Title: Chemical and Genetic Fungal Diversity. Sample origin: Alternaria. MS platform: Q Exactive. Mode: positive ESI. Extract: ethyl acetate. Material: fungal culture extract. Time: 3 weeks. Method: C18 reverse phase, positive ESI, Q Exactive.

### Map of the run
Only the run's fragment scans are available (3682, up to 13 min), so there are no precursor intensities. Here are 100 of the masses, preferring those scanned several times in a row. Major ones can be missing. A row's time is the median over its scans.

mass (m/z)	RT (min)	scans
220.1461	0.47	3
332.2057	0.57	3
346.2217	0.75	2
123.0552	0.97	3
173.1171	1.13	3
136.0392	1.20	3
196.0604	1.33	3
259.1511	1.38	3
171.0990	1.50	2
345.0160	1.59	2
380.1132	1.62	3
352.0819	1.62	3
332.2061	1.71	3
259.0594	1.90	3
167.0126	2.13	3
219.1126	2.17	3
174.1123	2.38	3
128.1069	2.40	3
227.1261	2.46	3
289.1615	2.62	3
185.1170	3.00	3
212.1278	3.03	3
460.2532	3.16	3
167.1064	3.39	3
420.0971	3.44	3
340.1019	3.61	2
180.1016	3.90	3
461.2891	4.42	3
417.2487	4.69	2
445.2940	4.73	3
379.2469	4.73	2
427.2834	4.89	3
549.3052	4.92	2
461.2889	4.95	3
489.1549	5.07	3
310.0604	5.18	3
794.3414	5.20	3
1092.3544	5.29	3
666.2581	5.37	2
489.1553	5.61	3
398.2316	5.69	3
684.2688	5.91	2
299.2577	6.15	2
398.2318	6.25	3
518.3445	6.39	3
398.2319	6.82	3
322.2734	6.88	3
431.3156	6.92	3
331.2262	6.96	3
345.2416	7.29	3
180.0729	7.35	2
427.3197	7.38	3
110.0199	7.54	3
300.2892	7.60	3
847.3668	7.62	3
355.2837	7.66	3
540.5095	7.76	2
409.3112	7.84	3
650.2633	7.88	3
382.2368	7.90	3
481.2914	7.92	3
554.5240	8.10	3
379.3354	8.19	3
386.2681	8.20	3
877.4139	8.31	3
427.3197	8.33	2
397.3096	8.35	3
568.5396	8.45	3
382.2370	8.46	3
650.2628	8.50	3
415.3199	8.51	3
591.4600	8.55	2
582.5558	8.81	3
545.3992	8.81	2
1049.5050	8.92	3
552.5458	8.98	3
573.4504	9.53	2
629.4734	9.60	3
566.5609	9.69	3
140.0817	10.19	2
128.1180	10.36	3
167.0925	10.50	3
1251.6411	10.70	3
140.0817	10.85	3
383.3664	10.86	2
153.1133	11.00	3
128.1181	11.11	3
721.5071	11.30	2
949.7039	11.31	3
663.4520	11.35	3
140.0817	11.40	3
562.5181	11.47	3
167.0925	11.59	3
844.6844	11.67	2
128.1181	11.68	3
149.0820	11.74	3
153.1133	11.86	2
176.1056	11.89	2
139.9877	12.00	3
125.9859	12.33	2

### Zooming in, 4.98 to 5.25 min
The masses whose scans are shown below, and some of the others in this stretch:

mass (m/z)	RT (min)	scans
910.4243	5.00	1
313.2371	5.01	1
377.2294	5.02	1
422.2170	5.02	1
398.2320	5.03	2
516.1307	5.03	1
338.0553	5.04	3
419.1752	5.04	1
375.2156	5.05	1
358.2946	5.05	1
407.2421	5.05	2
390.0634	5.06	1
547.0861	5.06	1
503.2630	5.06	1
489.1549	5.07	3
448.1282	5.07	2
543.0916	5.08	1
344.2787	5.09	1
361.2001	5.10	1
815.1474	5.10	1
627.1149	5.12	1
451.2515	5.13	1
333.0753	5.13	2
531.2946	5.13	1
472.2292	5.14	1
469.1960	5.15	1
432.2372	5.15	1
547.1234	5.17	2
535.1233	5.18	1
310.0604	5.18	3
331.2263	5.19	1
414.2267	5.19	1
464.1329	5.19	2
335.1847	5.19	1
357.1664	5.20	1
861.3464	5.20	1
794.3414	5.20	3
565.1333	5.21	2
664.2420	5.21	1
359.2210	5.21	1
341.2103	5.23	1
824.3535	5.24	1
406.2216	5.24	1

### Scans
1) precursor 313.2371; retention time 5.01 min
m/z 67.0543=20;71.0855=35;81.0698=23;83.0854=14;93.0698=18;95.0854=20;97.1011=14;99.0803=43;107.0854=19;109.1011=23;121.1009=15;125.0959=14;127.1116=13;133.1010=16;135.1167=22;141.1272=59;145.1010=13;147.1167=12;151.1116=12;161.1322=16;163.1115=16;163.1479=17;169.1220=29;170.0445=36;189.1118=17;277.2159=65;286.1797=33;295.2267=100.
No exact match. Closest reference: FA 18:2;O ([M+H]+ 297.2424), shifted by +15.9949 (+O). (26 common, 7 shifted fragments) Likely C18H32O4, observed as [M+H]+. The link is tentative.
Annotated peaks:
295.2267 C18H31O3+ loss of H2O
277.2159 C18H29O2+ loss of 2 H2O
169.1220 C10H17O2+
163.1479 C12H19+
163.1115 C11H15O+
161.1322 C12H17+
151.1116 C10H15O+
147.1167 C11H15+
145.1010 C11H13+
135.1167 C10H15+
133.1010 C10H13+
127.1116 C8H15O+
125.0959 C8H13O+
109.1011 C8H13+
107.0854 C8H11+
99.0803 C6H11O+
97.1011 C7H13+
95.0854 C7H11+
93.0698 C7H9+
83.0854 C6H11+
81.0698 C6H9+
71.0855 C5H11+
67.0543 C5H7+

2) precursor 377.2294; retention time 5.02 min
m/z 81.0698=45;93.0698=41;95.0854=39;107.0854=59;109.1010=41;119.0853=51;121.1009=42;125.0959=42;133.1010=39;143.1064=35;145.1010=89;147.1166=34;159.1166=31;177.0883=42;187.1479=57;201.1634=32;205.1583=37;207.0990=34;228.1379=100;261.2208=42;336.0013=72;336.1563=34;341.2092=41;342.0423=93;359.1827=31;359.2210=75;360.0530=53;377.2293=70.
Ion formula probably C20H34NaO5+. The call may need more than this one scan.
Annotated peaks:
377.2293 precursor
261.2208 C18H29O+
207.0990 C10H16NaO3+
205.1583 C14H21O+
201.1634 C15H21+
187.1479 C14H19+
177.0883 C9H14NaO2+
159.1166 C12H15+
147.1166 C11H15+
145.1010 C11H13+
143.1064 C8H15O2+
133.1010 C10H13+
125.0959 C8H13O+
119.0853 C9H11+
109.1010 C8H13+
107.0854 C8H11+
95.0854 C7H11+
93.0698 C7H9+
81.0698 C6H9+

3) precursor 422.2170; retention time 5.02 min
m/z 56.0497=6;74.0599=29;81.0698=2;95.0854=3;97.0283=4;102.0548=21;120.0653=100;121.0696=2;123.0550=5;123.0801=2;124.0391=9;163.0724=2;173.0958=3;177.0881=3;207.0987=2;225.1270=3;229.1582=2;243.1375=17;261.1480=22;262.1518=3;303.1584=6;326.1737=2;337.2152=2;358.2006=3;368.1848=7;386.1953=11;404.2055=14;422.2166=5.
Ion C22H32NO7+, likely [M+H]+ of C22H31NO7; structure open. Likely class: Carboxylic acids and derivatives.
Annotated peaks:
422.2166 precursor
404.2055 C22H30NO6+ loss of H2O
386.1953 C22H28NO5+ loss of 2 H2O
368.1848 C22H26NO4+ loss of 3 H2O
303.1584 C18H23O4+
261.1480 C16H21O3+
243.1375 C16H19O2+
124.0391 C6H6NO2+
120.0653 C4H10NO3+
102.0548 C4H8NO2+
74.0599 C3H8NO+
56.0497 C3H6N+

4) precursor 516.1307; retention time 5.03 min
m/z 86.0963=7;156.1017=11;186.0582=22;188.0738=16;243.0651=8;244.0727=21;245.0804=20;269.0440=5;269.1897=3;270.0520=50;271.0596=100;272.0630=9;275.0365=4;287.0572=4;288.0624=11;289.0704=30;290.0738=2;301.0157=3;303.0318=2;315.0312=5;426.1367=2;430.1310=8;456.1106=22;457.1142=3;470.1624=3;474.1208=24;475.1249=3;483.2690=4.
Neutral losses: C2H2O to 474.1208, C2H4O2 to 456.1106. Small ions: 156.1017 C8H14NO2+, 86.0963 C5H12N+. Candidate ion formulas, none certain: C25H26NO9S+ 0.45.

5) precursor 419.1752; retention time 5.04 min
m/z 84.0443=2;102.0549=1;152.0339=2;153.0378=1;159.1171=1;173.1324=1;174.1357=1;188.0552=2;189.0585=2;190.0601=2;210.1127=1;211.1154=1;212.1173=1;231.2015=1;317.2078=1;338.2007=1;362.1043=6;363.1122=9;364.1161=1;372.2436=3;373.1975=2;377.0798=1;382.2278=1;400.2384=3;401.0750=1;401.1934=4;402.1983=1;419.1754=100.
Neutral losses: C4H8 to 363.1122. Small ions: 173.1324 C13H17+, 159.1171 C12H15+, 102.0549 C4H8NO2+, 84.0443 C4H6NO+. Commonly read as 84.0443 (glutamate or glutamine fragment), though other structures fit.

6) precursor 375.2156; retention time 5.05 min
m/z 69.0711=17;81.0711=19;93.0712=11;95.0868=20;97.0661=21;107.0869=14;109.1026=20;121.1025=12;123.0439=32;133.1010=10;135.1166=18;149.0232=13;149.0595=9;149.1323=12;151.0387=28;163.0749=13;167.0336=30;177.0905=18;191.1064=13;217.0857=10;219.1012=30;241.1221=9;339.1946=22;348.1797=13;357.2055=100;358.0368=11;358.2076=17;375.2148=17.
Composition C22H31O5+; not identified further.
Annotated peaks:
375.2148 precursor
357.2055 C22H29O4+ loss of H2O
339.1946 C22H27O3+ loss of 2 H2O
241.1221 C16H17O2+
219.1012 C13H15O3+
217.0857 C13H13O3+
191.1064 C12H15O2+
177.0905 C11H13O2+
167.0336 C8H7O4+
163.0749 C10H11O2+
151.0387 C8H7O3+
149.1323 C11H17+
149.0595 C9H9O2+
149.0232 C8H5O3+
135.1166 C10H15+
133.1010 C10H13+
123.0439 C7H7O2+

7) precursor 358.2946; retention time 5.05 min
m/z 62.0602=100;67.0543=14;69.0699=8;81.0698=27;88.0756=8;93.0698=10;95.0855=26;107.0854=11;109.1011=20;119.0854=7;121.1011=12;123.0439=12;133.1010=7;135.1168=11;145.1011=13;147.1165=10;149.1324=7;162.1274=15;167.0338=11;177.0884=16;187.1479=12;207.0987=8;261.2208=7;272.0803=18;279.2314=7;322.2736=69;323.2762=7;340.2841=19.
Composition C20H40NO4+; not identified further.
Annotated peaks:
340.2841 C20H38NO3+ loss of H2O
322.2736 C20H36NO2+ loss of 2 H2O
279.2314 C18H31O2+
261.2208 C18H29O+
187.1479 C14H19+
162.1274 C11H16N+
149.1324 C11H17+
147.1165 C11H15+
145.1011 C11H13+
135.1168 C10H15+
133.1010 C10H13+
123.0439 C7H7O2+
119.0854 C9H11+
109.1011 C8H13+
107.0854 C8H11+
95.0855 C7H11+
93.0698 C7H9+
88.0756 C4H10NO+
81.0698 C6H9+
69.0699 C5H9+
67.0543 C5H7+
62.0602 C2H8NO+

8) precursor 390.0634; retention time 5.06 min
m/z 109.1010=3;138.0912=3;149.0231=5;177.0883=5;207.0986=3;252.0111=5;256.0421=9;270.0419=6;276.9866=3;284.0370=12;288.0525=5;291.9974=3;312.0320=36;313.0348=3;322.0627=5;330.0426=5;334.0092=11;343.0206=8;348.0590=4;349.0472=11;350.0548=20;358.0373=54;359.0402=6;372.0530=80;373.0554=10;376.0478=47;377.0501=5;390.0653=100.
Ion C18H16NO7S+, likely [M+H]+ of C18H15NO7S; structure open.
Annotated peaks:
390.0653 precursor
376.0478 C17H14NO7S+ loss of CH2
372.0530 C18H14NO6S+ loss of H2O
358.0373 C17H12NO6S+ loss of CH4O
330.0426 C16H12NO5S+ loss of C2H4O2
312.0320 C16H10NO4S+ loss of C2H6O3
284.0370 C15H10NO3S+
270.0419 C11H12NO5S+
256.0421 C14H10NO2S+
149.0231 C8H5O3+

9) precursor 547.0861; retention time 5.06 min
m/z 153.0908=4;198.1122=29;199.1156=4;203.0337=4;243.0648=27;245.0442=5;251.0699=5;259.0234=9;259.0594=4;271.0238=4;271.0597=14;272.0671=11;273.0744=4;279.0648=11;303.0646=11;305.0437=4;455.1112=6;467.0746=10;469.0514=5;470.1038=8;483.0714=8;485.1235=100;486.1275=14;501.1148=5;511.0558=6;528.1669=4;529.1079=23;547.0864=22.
Ion C28H19O12+, likely [M+H]+ of C28H18O12; structure open. Some main peaks are unassigned, so the spectrum may be mixed.

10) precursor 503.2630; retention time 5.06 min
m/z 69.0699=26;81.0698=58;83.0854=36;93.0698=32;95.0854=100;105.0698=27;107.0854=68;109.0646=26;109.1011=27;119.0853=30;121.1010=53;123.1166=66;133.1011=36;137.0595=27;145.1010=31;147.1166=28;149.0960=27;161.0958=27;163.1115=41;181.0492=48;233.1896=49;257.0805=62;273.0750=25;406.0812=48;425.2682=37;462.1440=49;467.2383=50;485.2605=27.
Ion formula probably C28H39O8+.
Annotated peaks:
425.2682 C27H37O4+ loss of CH2O4
273.0750 C15H13O5+
257.0805 C15H13O4+
233.1896 C16H25O+
181.0492 C9H9O4+
163.1115 C11H15O+
161.0958 C11H13O+
149.0960 C10H13O+
147.1166 C11H15+
145.1010 C11H13+
137.0595 C8H9O2+
133.1011 C10H13+
123.1166 C9H15+
119.0853 C9H11+
109.1011 C8H13+
109.0646 C7H9O+
107.0854 C8H11+
105.0698 C8H9+
95.0854 C7H11+
93.0698 C7H9+
83.0854 C6H11+
81.0698 C6H9+
69.0699 C5H9+

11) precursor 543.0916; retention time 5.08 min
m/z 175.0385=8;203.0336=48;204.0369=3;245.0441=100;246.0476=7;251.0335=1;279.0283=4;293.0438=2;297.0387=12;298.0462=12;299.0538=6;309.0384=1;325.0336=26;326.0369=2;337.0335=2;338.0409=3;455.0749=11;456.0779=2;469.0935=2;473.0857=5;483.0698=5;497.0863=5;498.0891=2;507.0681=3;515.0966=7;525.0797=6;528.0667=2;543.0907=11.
Ion C29H19O11+, likely [M+H]+ of C29H18O11; structure open.
Annotated peaks:
543.0907 precursor
525.0797 C29H17O10+ loss of H2O
515.0966 C28H19O10+ loss of CO
497.0863 C28H17O9+ loss of CH2O2
483.0698 C27H15O9+ loss of C2H4O2
473.0857 C26H17O9+ loss of C3H2O2
455.0749 C26H15O8+ loss of C3H4O3
325.0336 C17H9O7+
299.0538 C16H11O6+
298.0462 C16H10O6+•
297.0387 C16H9O6+
245.0441 C13H9O5+
203.0336 C11H7O4+
175.0385 C10H7O3+

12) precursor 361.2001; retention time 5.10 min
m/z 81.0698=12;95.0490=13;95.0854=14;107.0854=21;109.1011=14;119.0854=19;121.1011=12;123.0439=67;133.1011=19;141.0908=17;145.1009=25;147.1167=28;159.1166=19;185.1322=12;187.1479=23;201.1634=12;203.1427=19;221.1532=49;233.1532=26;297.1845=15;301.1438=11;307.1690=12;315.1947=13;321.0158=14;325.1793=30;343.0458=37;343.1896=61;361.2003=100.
Composition C21H29O5+; not identified further.
Annotated peaks:
361.2003 precursor
343.1896 C21H27O4+ loss of H2O
325.1793 C21H25O3+ loss of 2 H2O
315.1947 C20H27O3+ loss of CH2O2
307.1690 C21H23O2+ loss of 3 H2O
301.1438 C18H21O4+ loss of C3H8O
297.1845 C20H25O2+ loss of CH2O2 + H2O
233.1532 C15H21O2+
221.1532 C14H21O2+
203.1427 C14H19O+
201.1634 C15H21+
187.1479 C14H19+
185.1322 C14H17+
159.1166 C12H15+
147.1167 C11H15+
145.1009 C11H13+
141.0908 C8H13O2+
133.1011 C10H13+
123.0439 C7H7O2+
119.0854 C9H11+
109.1011 C8H13+
107.0854 C8H11+
95.0854 C7H11+
95.0490 C6H7O+
81.0698 C6H9+

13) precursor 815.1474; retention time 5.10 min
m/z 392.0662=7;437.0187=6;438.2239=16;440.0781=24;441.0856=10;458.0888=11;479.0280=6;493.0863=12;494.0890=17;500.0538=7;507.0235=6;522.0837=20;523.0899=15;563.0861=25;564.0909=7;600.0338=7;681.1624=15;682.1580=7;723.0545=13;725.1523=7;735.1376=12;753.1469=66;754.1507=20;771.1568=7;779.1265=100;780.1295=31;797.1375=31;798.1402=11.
Neutral losses: H2O to 797.1375, 2 H2O to 779.1265.

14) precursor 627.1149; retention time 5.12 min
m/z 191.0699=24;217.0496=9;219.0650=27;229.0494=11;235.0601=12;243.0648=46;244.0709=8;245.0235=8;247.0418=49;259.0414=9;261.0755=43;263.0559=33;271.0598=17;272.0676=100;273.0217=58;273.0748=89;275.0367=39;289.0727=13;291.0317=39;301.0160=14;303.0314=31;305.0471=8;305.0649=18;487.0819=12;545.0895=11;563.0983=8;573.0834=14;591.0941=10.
Ion formula probably C30H27O13S+. Another ion of the same compound would help confirm this.
Annotated peaks:
591.0941 C30H23O11S+ loss of 2 H2O
573.0834 C30H21O10S+ loss of 3 H2O
563.0983 C29H23O10S+ loss of CH2O2 + H2O
545.0895 C29H21O9S+
305.0649 C15H13O7+
305.0471 C15H13O5S+
303.0314 C15H11O5S+
301.0160 C15H9O5S+
291.0317 C14H11O5S+
289.0727 C12H17O6S+
275.0367 C14H11O4S+
273.0748 C15H13O5+
273.0217 C14H9O4S+
272.0676 C15H12O5+•
271.0598 C15H11O5+
261.0755 C14H13O5+
259.0414 C14H11O3S+
247.0418 C13H11O3S+
243.0648 C14H11O4+
235.0601 C12H11O5+
229.0494 C13H9O4+
219.0650 C12H11O4+
217.0496 C12H9O4+
191.0699 C11H11O3+

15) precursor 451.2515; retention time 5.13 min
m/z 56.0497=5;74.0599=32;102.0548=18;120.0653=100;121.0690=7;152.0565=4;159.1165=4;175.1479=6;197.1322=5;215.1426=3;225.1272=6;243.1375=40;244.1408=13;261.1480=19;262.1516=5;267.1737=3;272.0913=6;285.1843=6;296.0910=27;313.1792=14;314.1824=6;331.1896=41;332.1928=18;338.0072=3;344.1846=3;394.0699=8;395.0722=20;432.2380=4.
Ion formula probably C24H36NO7+. The selected precursor is its M+1 isotope peak.

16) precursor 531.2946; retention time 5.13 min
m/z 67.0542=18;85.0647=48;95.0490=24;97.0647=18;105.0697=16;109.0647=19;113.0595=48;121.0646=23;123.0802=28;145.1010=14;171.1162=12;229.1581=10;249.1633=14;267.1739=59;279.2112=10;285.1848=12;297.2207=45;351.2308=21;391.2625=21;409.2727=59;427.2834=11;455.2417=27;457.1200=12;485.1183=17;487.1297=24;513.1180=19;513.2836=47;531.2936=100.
Composition C30H43O8+; not identified further.
Annotated peaks:
531.2936 precursor
513.2836 C30H41O7+ loss of H2O
455.2417 C27H35O6+ loss of C3H8O2
427.2834 C27H39O4+
409.2727 C27H37O3+
391.2625 C27H35O2+
351.2308 C24H31O2+
297.2207 C21H29O+
285.1848 C19H25O2+
279.2112 C21H27+
267.1739 C19H23O+
249.1633 C19H21+
229.1581 C16H21O+
171.1162 C13H15+
145.1010 C11H13+
123.0802 C8H11O+
121.0646 C8H9O+
113.0595 C6H9O2+
109.0647 C7H9O+
105.0697 C8H9+
97.0647 C6H9O+
95.0490 C6H7O+
85.0647 C5H9O+
67.0542 C5H7+

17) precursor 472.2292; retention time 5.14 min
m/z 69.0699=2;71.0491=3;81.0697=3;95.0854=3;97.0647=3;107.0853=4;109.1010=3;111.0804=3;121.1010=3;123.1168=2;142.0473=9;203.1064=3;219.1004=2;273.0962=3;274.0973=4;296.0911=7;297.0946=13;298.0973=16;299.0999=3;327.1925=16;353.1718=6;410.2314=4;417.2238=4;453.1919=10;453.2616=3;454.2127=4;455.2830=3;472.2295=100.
Ion formula probably C24H35NNaO7+.
Annotated peaks:
472.2295 precursor
417.2238 C22H34NaO6+ loss of C2HNO
353.1718 C20H26NaO4+
327.1925 C19H28NaO3+
297.0946 C12H18NaO7+
273.0962 C12H17O7+
219.1004 C13H15O3+
203.1064 C13H15O2+
142.0473 C4H9NNaO3+
123.1168 C9H15+
111.0804 C7H11O+
109.1010 C8H13+
107.0853 C8H11+
97.0647 C6H9O+
95.0854 C7H11+
81.0697 C6H9+
71.0491 C4H7O+
69.0699 C5H9+

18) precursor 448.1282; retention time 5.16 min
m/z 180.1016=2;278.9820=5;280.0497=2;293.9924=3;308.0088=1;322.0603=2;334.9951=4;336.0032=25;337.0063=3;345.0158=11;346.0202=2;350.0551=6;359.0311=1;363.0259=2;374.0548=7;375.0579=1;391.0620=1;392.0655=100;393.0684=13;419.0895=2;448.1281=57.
Likely metal adduct ion.

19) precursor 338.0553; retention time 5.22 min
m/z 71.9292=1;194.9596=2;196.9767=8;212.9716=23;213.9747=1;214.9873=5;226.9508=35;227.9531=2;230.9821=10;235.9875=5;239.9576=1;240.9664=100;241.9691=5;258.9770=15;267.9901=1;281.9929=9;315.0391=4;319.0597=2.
Likely inorganic or metal-containing ion.

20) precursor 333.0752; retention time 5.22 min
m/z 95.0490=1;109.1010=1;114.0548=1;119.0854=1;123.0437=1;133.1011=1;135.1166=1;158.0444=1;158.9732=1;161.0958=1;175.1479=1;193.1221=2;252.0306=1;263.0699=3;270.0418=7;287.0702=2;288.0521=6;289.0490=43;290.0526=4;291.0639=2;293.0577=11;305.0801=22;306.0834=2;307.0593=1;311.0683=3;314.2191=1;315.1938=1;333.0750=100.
Composition C20H13O5+; not identified further.
Ranked candidates for C20H12O5 [M+H]+:
O=C1CCC(O)=c2c1c(O)cc1c3ccc(O)c4c3-c(ccc4=O)c21: 0.22
1,4,9-trihydroxy-1,2-dihydroperylene-3,10-dione, O=c1ccc2c3c(c4ccc(O)c5c(=O)ccc2c45)C(O)CC(O)=c13: 0.20
Halenaquinone, CC12CCC(=O)c3coc(c31)C(=O)c1cc3c(cc12)C(=O)C=CC3=O: 0.07
not listed: 0.51
Annotated peaks:
333.0750 precursor
305.0801 C19H13O4+ loss of CO
263.0699 C17H11O3+ loss of C3H2O2

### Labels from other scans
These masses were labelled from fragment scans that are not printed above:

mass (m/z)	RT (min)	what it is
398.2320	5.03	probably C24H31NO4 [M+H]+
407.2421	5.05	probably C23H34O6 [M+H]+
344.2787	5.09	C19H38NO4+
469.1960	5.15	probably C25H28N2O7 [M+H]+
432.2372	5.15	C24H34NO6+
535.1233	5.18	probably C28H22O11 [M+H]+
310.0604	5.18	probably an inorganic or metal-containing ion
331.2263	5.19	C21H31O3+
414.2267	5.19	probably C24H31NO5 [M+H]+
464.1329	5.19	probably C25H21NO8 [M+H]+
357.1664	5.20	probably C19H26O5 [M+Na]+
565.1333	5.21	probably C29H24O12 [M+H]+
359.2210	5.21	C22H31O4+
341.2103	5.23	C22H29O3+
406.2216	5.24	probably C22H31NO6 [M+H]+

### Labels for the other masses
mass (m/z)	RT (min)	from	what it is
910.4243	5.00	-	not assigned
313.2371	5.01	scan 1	probably C18H32O4 [M+H]+
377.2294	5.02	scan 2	tentatively C20H34NaO5+
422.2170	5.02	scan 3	probably C22H31NO7 [M+H]+
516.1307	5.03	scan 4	not assigned
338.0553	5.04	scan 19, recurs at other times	probably an inorganic or metal-containing ion (perhaps background, or a peak's tail)
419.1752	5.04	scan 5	not assigned
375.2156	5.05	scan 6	C22H31O5+
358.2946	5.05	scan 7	C20H40NO4+
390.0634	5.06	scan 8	probably C18H15NO7S [M+H]+
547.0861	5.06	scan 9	probably C28H18O12 [M+H]+ (the spectrum may be mixed)
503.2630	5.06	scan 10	tentatively C28H39O8+
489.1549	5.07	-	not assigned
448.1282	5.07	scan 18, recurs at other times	probably a metal adduct ion (perhaps background, or a peak's tail)
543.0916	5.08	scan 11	probably C29H18O11 [M+H]+
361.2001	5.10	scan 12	C21H29O5+
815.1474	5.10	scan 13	not assigned
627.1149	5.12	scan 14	tentatively C30H27O13S+
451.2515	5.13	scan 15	perhaps an isotope peak of C24H36NO7+
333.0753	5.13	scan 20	C20H13O5+
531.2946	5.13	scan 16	C30H43O8+
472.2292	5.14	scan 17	tentatively C24H35NNaO7+
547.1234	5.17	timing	probably [M+H-H2O]+ of the molecule that gives 565.1333 (C29H24O12)
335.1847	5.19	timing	probably [M+H]+ of the molecule that gives 357.1664 (C19H26O5)
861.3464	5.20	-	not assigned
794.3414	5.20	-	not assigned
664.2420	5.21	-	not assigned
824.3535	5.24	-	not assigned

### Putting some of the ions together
- At 5.20 min, 2 masses probably come from one molecule, C19H26O5: 357.1664 [M+Na]+ and 335.1847 [M+H]+.
- At 5.21 min, 2 masses probably come from one molecule, C29H24O12: 565.1333 [M+H]+ and 547.1234 [M+H-H2O]+.